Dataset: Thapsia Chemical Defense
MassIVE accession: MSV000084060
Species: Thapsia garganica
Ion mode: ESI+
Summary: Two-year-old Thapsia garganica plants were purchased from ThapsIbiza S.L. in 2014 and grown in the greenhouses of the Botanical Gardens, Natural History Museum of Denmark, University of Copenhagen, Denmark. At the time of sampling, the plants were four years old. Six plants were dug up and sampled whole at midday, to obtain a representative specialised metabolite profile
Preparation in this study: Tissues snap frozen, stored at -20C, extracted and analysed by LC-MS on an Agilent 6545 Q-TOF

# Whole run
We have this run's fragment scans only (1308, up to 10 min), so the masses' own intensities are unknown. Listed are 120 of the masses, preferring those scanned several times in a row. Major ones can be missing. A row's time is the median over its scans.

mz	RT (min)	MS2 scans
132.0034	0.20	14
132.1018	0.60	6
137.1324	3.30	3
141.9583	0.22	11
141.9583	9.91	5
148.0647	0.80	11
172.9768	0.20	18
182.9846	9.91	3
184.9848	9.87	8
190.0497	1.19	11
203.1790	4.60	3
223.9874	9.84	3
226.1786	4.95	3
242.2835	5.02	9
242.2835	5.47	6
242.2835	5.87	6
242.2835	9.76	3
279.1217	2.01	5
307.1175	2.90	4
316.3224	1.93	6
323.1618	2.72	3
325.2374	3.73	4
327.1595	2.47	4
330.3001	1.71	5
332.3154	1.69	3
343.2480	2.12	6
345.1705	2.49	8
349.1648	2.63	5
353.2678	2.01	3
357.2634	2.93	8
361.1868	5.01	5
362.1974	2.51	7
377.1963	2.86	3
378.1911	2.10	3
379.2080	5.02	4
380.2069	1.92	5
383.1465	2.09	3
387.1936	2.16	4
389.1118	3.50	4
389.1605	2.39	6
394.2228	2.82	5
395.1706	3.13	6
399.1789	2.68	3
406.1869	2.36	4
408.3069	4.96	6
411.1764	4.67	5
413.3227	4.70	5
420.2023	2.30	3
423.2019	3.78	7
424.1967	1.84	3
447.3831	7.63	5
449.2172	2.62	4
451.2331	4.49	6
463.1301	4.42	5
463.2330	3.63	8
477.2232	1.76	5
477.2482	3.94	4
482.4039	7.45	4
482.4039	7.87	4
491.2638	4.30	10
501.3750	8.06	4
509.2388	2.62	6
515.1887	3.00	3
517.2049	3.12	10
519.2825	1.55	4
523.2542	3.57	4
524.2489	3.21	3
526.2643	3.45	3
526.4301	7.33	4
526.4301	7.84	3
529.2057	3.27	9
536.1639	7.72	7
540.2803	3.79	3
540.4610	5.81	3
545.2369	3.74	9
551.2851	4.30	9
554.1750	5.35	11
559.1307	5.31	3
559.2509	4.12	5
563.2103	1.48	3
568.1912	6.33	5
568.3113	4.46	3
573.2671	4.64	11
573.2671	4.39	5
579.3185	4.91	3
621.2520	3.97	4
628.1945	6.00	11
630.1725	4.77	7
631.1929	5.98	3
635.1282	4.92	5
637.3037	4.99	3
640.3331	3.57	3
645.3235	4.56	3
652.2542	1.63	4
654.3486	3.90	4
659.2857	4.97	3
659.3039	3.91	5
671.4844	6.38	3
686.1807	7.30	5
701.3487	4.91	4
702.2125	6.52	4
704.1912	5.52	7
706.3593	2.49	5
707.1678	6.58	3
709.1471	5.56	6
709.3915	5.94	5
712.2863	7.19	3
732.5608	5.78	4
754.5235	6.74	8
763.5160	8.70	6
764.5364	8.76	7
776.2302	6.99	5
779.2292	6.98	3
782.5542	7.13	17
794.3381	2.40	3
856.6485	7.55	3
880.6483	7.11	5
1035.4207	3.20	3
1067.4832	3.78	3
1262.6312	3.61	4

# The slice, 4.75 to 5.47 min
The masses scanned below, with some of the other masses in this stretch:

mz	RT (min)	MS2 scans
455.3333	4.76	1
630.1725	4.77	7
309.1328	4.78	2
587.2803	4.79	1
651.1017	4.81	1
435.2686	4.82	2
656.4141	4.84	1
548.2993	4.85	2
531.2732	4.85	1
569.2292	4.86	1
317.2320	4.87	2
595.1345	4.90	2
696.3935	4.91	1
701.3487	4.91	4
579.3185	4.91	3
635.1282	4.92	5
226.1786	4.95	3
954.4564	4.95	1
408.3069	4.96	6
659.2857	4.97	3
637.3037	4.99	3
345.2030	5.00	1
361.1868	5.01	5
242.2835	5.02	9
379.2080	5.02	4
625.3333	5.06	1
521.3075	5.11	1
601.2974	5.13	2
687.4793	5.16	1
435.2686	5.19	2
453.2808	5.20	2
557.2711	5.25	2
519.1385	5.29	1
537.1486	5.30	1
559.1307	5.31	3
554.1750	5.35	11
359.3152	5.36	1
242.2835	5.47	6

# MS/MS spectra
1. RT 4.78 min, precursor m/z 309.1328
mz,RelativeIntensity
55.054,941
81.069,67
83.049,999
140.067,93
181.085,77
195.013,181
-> Likely formula C16H20O6 ([M+H]+, ion C16H21O6+).
Peaks:
- m/z 55.054 C4H7+
- m/z 81.069 C6H9+
- m/z 83.049 C5H7O+
- m/z 181.085 C10H13O3+

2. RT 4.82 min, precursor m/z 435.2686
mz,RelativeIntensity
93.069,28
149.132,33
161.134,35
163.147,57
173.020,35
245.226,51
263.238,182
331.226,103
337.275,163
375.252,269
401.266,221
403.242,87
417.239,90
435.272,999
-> Ion formula probably C23H40NaO6+. A better scan would help confirm this.
Peaks:
- m/z 93.069 C7H9+
- m/z 149.132 C11H17+
- m/z 163.147 C12H19+
- m/z 245.226 C18H29+
- m/z 263.238 C18H31O+
- m/z 331.226 C21H31O3+
- m/z 337.275 C21H37O3+ loss of C2H3NaO3
- m/z 403.242 C22H36NaO5+ loss of CH4O
- m/z 435.272 precursor

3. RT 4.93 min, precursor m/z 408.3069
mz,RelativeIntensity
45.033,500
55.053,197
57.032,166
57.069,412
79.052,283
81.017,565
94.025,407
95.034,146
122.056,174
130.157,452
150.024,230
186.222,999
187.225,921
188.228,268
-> Fragments with one fitting formula: 57.069 C4H9+, 57.032 C3H5O+, 55.053 C4H7+, 45.033 C2H5O+.

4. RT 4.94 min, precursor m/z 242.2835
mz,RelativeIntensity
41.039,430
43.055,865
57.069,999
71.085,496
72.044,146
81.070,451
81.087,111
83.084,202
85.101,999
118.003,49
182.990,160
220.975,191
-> Composition C16H36N+; not identified further. Class: Organonitrogen compounds.
Peaks:
- m/z 41.039 C3H5+
- m/z 43.055 C3H7+
- m/z 57.069 C4H9+
- m/z 71.085 C5H11+
- m/z 83.084 C6H11+
- m/z 85.101 C6H13+

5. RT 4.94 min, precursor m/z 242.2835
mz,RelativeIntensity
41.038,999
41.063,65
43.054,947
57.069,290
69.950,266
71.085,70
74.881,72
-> Composition C16H36N+; not identified further. Class: Organonitrogen compounds.
Peaks:
- m/z 41.038 C3H5+
- m/z 43.054 C3H7+
- m/z 57.069 C4H9+
- m/z 71.085 C5H11+

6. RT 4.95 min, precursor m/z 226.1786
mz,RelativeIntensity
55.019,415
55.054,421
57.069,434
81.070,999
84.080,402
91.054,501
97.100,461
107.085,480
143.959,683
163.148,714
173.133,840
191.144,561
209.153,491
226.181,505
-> Ion formula probably C13H24NO2+.
Peaks:
- m/z 55.054 C4H7+
- m/z 57.069 C4H9+
- m/z 81.070 C6H9+
- m/z 84.080 C5H10N+
- m/z 91.054 C7H7+
- m/z 97.100 C7H13+
- m/z 107.085 C8H11+
- m/z 163.148 C12H19+ loss of CH5NO2
- m/z 173.133 C13H17+ loss of 2 H2O + NH3
- m/z 191.144 C13H19O+ loss of H2O + NH3
- m/z 209.153 C13H21O2+ loss of NH3
- m/z 226.181 precursor
Ranked candidates:
- CC1(C)OC1CCC1=CCCC(C=O)C1 as [M+NH4]+ 0.07
- NCC1(CC(=O)O)CCC2CCCCC2C1 as [M+H]+ 0.05
- other 0.88

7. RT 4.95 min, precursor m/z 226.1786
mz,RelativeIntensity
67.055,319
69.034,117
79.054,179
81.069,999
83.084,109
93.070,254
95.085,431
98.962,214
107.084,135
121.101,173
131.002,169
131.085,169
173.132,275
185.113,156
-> Composition C13H24NO2+; not identified further.
Peaks:
- m/z 67.055 C5H7+
- m/z 69.034 C4H5O+
- m/z 79.054 C6H7+
- m/z 81.069 C6H9+
- m/z 83.084 C6H11+
- m/z 93.070 C7H9+
- m/z 95.085 C7H11+
- m/z 121.101 C9H13+
- m/z 131.085 C10H11+
- m/z 173.132 C13H17+ loss of 2 H2O + NH3

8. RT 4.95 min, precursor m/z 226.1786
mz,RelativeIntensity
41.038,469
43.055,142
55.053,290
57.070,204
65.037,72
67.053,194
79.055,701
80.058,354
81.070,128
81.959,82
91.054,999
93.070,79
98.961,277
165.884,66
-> Composition C13H24NO2+; not identified further. A better scan would help confirm this.
Peaks:
- m/z 41.038 C3H5+
- m/z 43.055 C3H7+
- m/z 55.053 C4H7+
- m/z 57.070 C4H9+
- m/z 67.053 C5H7+
- m/z 79.055 C6H7+
- m/z 81.070 C6H9+
- m/z 91.054 C7H7+
- m/z 93.070 C7H9+

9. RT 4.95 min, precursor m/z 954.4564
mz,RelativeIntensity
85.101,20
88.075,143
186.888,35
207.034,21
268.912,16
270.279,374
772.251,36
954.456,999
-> Fragments with one fitting formula: 88.075 C4H10NO+, 85.101 C6H13+.

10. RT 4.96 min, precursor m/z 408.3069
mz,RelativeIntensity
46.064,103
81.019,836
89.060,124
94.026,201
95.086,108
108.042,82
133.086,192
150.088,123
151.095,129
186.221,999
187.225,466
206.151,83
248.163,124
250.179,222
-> Fragments with one fitting formula: 133.086 C6H13O3+, 95.086 C7H11+, 89.060 C4H9O2+, 46.064 C2H8N+.

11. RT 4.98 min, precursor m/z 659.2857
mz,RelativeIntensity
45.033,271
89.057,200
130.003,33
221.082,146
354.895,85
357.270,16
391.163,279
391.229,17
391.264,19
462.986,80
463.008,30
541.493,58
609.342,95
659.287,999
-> [M+Na]+ of C33H50O8P2; best candidate, uncertain: CC(C)(C)c1ccc(OP2(=O)OCC3(CO2)COP(=O)(Oc2ccc(C(C)(C)C)cc2C(C)(C)C)OC3)c(C(C)(C)C)c1. This ion alone may not settle the call.
Peaks:
- m/z 45.033 C2H5O+
- m/z 659.287 precursor

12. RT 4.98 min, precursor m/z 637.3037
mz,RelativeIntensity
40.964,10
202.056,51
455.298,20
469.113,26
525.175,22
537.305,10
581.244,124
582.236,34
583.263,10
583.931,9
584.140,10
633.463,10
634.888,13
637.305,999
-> Comes out with scan 11, and together they fit one molecule, C33H50O8P2, as [M+Na]+ there and [M+H]+ here. From this scan alone: Ion formula probably C23H46N6NaO13+. A better scan would help confirm this.

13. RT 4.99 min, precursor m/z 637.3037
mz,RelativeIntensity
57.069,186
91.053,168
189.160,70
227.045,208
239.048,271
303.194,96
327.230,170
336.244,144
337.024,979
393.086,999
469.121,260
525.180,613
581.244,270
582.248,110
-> Appears at about the same time as scan 11, and together they fit one molecule, C33H50O8P2, as [M+Na]+ there and [M+H]+ here. So this ion is probably C33H51O8P2+.
Peaks:
- m/z 57.069 C4H9+
- m/z 91.053 C7H7+
- m/z 227.045 C10H12O4P+
- m/z 303.194 C19H27O3+
- m/z 393.086 C15H23O8P2+
- m/z 525.180 C25H35O8P2+
- m/z 581.244 C29H43O8P2+ loss of C4H8
Ranked candidates for C33H50O8P2 [M+H]+:
- CC(C)(C)c1ccc(OP2(=O)OCC3(CO2)COP(=O)(Oc2ccc(C(C)(C)C)cc2C(C)(C)C)OC3)c(C(C)(C)C)c1 0.48
- other 0.52

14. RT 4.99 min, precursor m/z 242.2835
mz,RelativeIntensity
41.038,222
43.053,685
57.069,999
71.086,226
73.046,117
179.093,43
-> Composition C16H36N+; not identified further. Class: Organonitrogen compounds.
Peaks:
- m/z 41.038 C3H5+
- m/z 43.053 C3H7+
- m/z 57.069 C4H9+
- m/z 71.086 C5H11+

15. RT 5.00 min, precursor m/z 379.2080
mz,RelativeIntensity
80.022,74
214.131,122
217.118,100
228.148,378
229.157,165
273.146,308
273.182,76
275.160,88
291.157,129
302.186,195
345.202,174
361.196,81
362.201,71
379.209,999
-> Likely formula C19H32O6 ([M+Na]+, ion C19H32NaO6+).
Peaks:
- m/z 214.131 C13H19NaO+•
- m/z 217.118 C12H18NaO2+
- m/z 228.148 C14H21NaO+•
- m/z 273.182 C16H26NaO2+
- m/z 275.160 C15H24NaO3+
- m/z 361.196 C19H30NaO5+ loss of H2O
- m/z 379.209 precursor

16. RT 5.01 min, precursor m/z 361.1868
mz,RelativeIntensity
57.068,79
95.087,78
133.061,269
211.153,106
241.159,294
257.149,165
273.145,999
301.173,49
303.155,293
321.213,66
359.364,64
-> Formula candidates: C18H25N4O4+, score 0.10.

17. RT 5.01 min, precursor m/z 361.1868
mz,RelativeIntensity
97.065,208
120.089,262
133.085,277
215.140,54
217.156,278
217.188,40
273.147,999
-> Fragments with one fitting formula: 97.065 C6H9O+. Formula candidates: C18H25N4O4+, score 0.23.

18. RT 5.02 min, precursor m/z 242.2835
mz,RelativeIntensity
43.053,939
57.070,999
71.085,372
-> Composition C16H36N+; not identified further. Class: Organonitrogen compounds.
Peaks:
- m/z 43.053 C3H7+
- m/z 57.070 C4H9+
- m/z 71.085 C5H11+

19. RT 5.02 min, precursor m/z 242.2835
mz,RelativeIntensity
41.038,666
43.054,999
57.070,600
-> Composition C16H36N+; not identified further. Class: Organonitrogen compounds.
Peaks:
- m/z 41.038 C3H5+
- m/z 43.054 C3H7+
- m/z 57.070 C4H9+

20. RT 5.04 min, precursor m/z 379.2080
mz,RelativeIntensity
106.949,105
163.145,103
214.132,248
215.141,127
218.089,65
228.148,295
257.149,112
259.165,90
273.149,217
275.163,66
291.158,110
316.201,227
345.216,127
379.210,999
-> Ion formula probably C19H32NaO6+. This ion alone may not settle the call.
Peaks:
- m/z 214.132 C13H19NaO+•
- m/z 215.141 C13H20NaO+
- m/z 228.148 C14H21NaO+•
- m/z 257.149 C15H22NaO2+
- m/z 259.165 C15H24NaO2+
- m/z 273.149 C17H21O3+
- m/z 316.201 C18H29NaO3+•
- m/z 379.210 precursor

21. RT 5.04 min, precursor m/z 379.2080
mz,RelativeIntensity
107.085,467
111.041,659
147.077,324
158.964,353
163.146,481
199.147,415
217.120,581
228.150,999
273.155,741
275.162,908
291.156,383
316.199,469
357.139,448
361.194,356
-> Likely formula C19H32O6 ([M+Na]+, ion C19H32NaO6+). A better scan would help confirm this.
Peaks:
- m/z 107.085 C8H11+
- m/z 111.041 C4H8NaO2+
- m/z 147.077 C8H12NaO+
- m/z 199.147 C15H19+
- m/z 217.120 C12H18NaO2+
- m/z 228.150 C16H20O+•
- m/z 291.156 C15H24NaO4+ loss of C4H8O2
- m/z 316.199 C18H29NaO3+•

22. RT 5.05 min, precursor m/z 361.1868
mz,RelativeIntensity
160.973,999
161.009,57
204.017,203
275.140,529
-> Ion formula probably C18H25N4O4+. Some main peaks are unassigned, so the spectrum may be mixed.

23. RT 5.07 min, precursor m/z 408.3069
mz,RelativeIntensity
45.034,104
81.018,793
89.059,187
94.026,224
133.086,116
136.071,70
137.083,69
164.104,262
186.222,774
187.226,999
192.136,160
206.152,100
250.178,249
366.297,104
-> Precursor loses C2H2O to 366.297. Fragments with one fitting formula: 89.059 C4H9O2+, 45.034 C2H5O+.

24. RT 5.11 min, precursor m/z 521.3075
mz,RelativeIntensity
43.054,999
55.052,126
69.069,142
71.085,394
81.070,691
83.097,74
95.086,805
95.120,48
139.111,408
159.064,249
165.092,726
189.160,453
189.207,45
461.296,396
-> Fragments with one fitting formula: 95.086 C7H11+, 81.070 C6H9+, 71.085 C5H11+, 69.069 C5H9+, 43.054 C3H7+. Formula candidates: C24H45N2O10+, score 0.12.

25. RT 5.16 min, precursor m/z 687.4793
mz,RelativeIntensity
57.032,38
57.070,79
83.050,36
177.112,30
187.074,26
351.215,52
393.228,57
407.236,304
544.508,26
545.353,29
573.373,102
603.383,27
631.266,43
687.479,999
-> Fragments with one fitting formula: 83.050 C5H7O+, 57.070 C4H9+.

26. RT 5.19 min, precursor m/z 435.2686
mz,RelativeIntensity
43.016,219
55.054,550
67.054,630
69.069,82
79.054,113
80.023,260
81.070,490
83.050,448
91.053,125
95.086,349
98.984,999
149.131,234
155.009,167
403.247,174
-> Likely formula C23H40O6 ([M+Na]+, ion C23H40NaO6+). A better scan would help confirm this.
Peaks:
- m/z 55.054 C4H7+
- m/z 67.054 C5H7+
- m/z 69.069 C5H9+
- m/z 79.054 C6H7+
- m/z 81.070 C6H9+
- m/z 83.050 C5H7O+
- m/z 95.086 C7H11+
- m/z 149.131 C11H17+
- m/z 403.247 C22H36NaO5+ loss of CH4O

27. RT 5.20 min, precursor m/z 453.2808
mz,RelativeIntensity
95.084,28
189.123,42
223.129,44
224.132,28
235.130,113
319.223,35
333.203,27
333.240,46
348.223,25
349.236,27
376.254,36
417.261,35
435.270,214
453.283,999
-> Ion formula probably C23H42NaO7+. This ion alone may not settle the call.
Peaks:
- m/z 189.123 C11H18NaO+
- m/z 223.129 C11H20NaO3+
- m/z 235.130 C12H20NaO3+
- m/z 319.223 C18H32NaO3+
- m/z 333.203 C18H30NaO4+
- m/z 435.270 C23H40NaO6+ loss of H2O
- m/z 453.283 precursor

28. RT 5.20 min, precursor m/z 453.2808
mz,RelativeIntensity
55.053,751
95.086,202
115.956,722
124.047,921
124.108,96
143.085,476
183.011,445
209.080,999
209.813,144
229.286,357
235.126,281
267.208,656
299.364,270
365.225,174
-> Fragments with one fitting formula: 143.085 C11H11+, 95.086 C7H11+, 55.053 C4H7+.

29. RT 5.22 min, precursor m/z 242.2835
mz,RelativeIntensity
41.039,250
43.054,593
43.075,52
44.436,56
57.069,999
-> Composition C16H36N+; not identified further.
Peaks:
- m/z 41.039 C3H5+
- m/z 43.054 C3H7+
- m/z 57.069 C4H9+

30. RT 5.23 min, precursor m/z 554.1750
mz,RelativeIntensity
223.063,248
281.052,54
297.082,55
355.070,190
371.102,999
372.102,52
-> Likely siloxane background ion.

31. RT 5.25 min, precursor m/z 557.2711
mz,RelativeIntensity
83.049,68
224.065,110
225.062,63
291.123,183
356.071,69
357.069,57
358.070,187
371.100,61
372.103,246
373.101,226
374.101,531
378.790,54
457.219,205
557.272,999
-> Composition C29H42NaO9+; not identified further. A better scan would help confirm this.

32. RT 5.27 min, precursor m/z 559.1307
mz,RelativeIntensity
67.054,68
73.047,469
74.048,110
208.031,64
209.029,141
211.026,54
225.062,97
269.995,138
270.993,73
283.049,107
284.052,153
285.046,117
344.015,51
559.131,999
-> Fragments with one fitting formula: 67.054 C5H7+.

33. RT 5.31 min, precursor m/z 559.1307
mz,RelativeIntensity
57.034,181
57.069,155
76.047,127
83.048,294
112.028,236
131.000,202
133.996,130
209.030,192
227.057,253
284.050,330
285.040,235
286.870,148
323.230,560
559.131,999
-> Fragments with one fitting formula: 57.069 C4H9+, 57.034 C3H5O+.

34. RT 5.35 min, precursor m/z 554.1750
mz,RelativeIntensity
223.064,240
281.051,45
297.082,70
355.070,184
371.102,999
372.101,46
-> Likely siloxane background ion.

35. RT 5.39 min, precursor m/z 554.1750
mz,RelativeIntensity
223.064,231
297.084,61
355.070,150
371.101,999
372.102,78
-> Likely siloxane background ion.

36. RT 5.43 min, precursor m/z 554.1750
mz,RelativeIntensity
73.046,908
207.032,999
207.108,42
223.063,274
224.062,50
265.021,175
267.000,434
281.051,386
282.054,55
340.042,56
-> Likely siloxane background ion.

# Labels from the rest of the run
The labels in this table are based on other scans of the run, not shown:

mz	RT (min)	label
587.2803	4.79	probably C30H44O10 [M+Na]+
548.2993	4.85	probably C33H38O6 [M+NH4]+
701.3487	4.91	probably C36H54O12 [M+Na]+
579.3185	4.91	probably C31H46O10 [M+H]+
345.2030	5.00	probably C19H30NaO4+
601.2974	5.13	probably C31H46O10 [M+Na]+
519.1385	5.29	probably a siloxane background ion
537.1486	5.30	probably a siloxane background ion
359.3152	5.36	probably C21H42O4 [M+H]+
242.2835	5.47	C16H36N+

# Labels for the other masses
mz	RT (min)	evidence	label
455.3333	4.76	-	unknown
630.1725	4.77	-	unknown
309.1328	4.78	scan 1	probably C16H20O6 [M+H]+
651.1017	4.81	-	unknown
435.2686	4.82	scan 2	tentatively C23H40NaO6+
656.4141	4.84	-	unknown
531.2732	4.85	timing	probably [M+H]+ of the molecule that gives 548.2993 (C33H38O6)
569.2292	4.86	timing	probably [M+K]+ of the molecule that gives 548.2993 (C33H38O6)
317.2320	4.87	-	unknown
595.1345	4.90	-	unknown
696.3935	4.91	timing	probably [M+NH4]+ of the molecule that gives 701.3487 (C36H54O12)
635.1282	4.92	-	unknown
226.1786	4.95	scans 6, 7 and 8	tentatively C13H24NO2+
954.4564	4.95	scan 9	unknown
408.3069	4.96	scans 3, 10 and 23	unknown
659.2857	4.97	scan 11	tentatively CC(C)(C)c1ccc(OP2(=O)OCC3(CO2)COP(=O)(Oc2ccc(C(C)(C)C)cc2C(C)(C)C)OC3)c(C(C)(C)C)c1, C33H50O8P2 [M+Na]+, usually a lab contaminant
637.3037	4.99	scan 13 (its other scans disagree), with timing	probably [M+H]+ of the molecule that gives 659.2857 (C33H50O8P2), usually a lab contaminant
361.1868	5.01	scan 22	tentatively C18H25N4O4+ (the spectrum may be mixed)
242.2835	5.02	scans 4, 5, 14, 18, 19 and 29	C16H36N+
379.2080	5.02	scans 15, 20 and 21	probably C19H32O6 [M+Na]+
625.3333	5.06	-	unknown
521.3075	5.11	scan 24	unknown
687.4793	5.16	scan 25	unknown
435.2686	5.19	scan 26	probably C23H40O6 [M+Na]+
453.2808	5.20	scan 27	tentatively C23H42NaO7+
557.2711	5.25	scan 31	probably C29H42NaO9+
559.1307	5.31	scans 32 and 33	unknown
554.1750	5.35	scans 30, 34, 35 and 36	probably a siloxane background ion

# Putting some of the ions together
- At 4.85 min, 3 masses probably come from one molecule, C33H38O6: 548.2993 [M+NH4]+, 531.2732 [M+H]+ and 569.2292 [M+K]+.
- At 4.91 min, 2 masses probably come from one molecule, C36H54O12: 701.3487 [M+Na]+ and 696.3935 [M+NH4]+.
- At 4.97 min, 2 masses probably come from one molecule, tentatively CC(C)(C)c1ccc(OP2(=O)OCC3(CO2)COP(=O)(Oc2ccc(C(C)(C)C)cc2C(C)(C)C)OC3)c(C(C)(C)C)c1 (C33H50O8P2), usually a lab contaminant: 659.2857 [M+Na]+ and 637.3037 [M+H]+.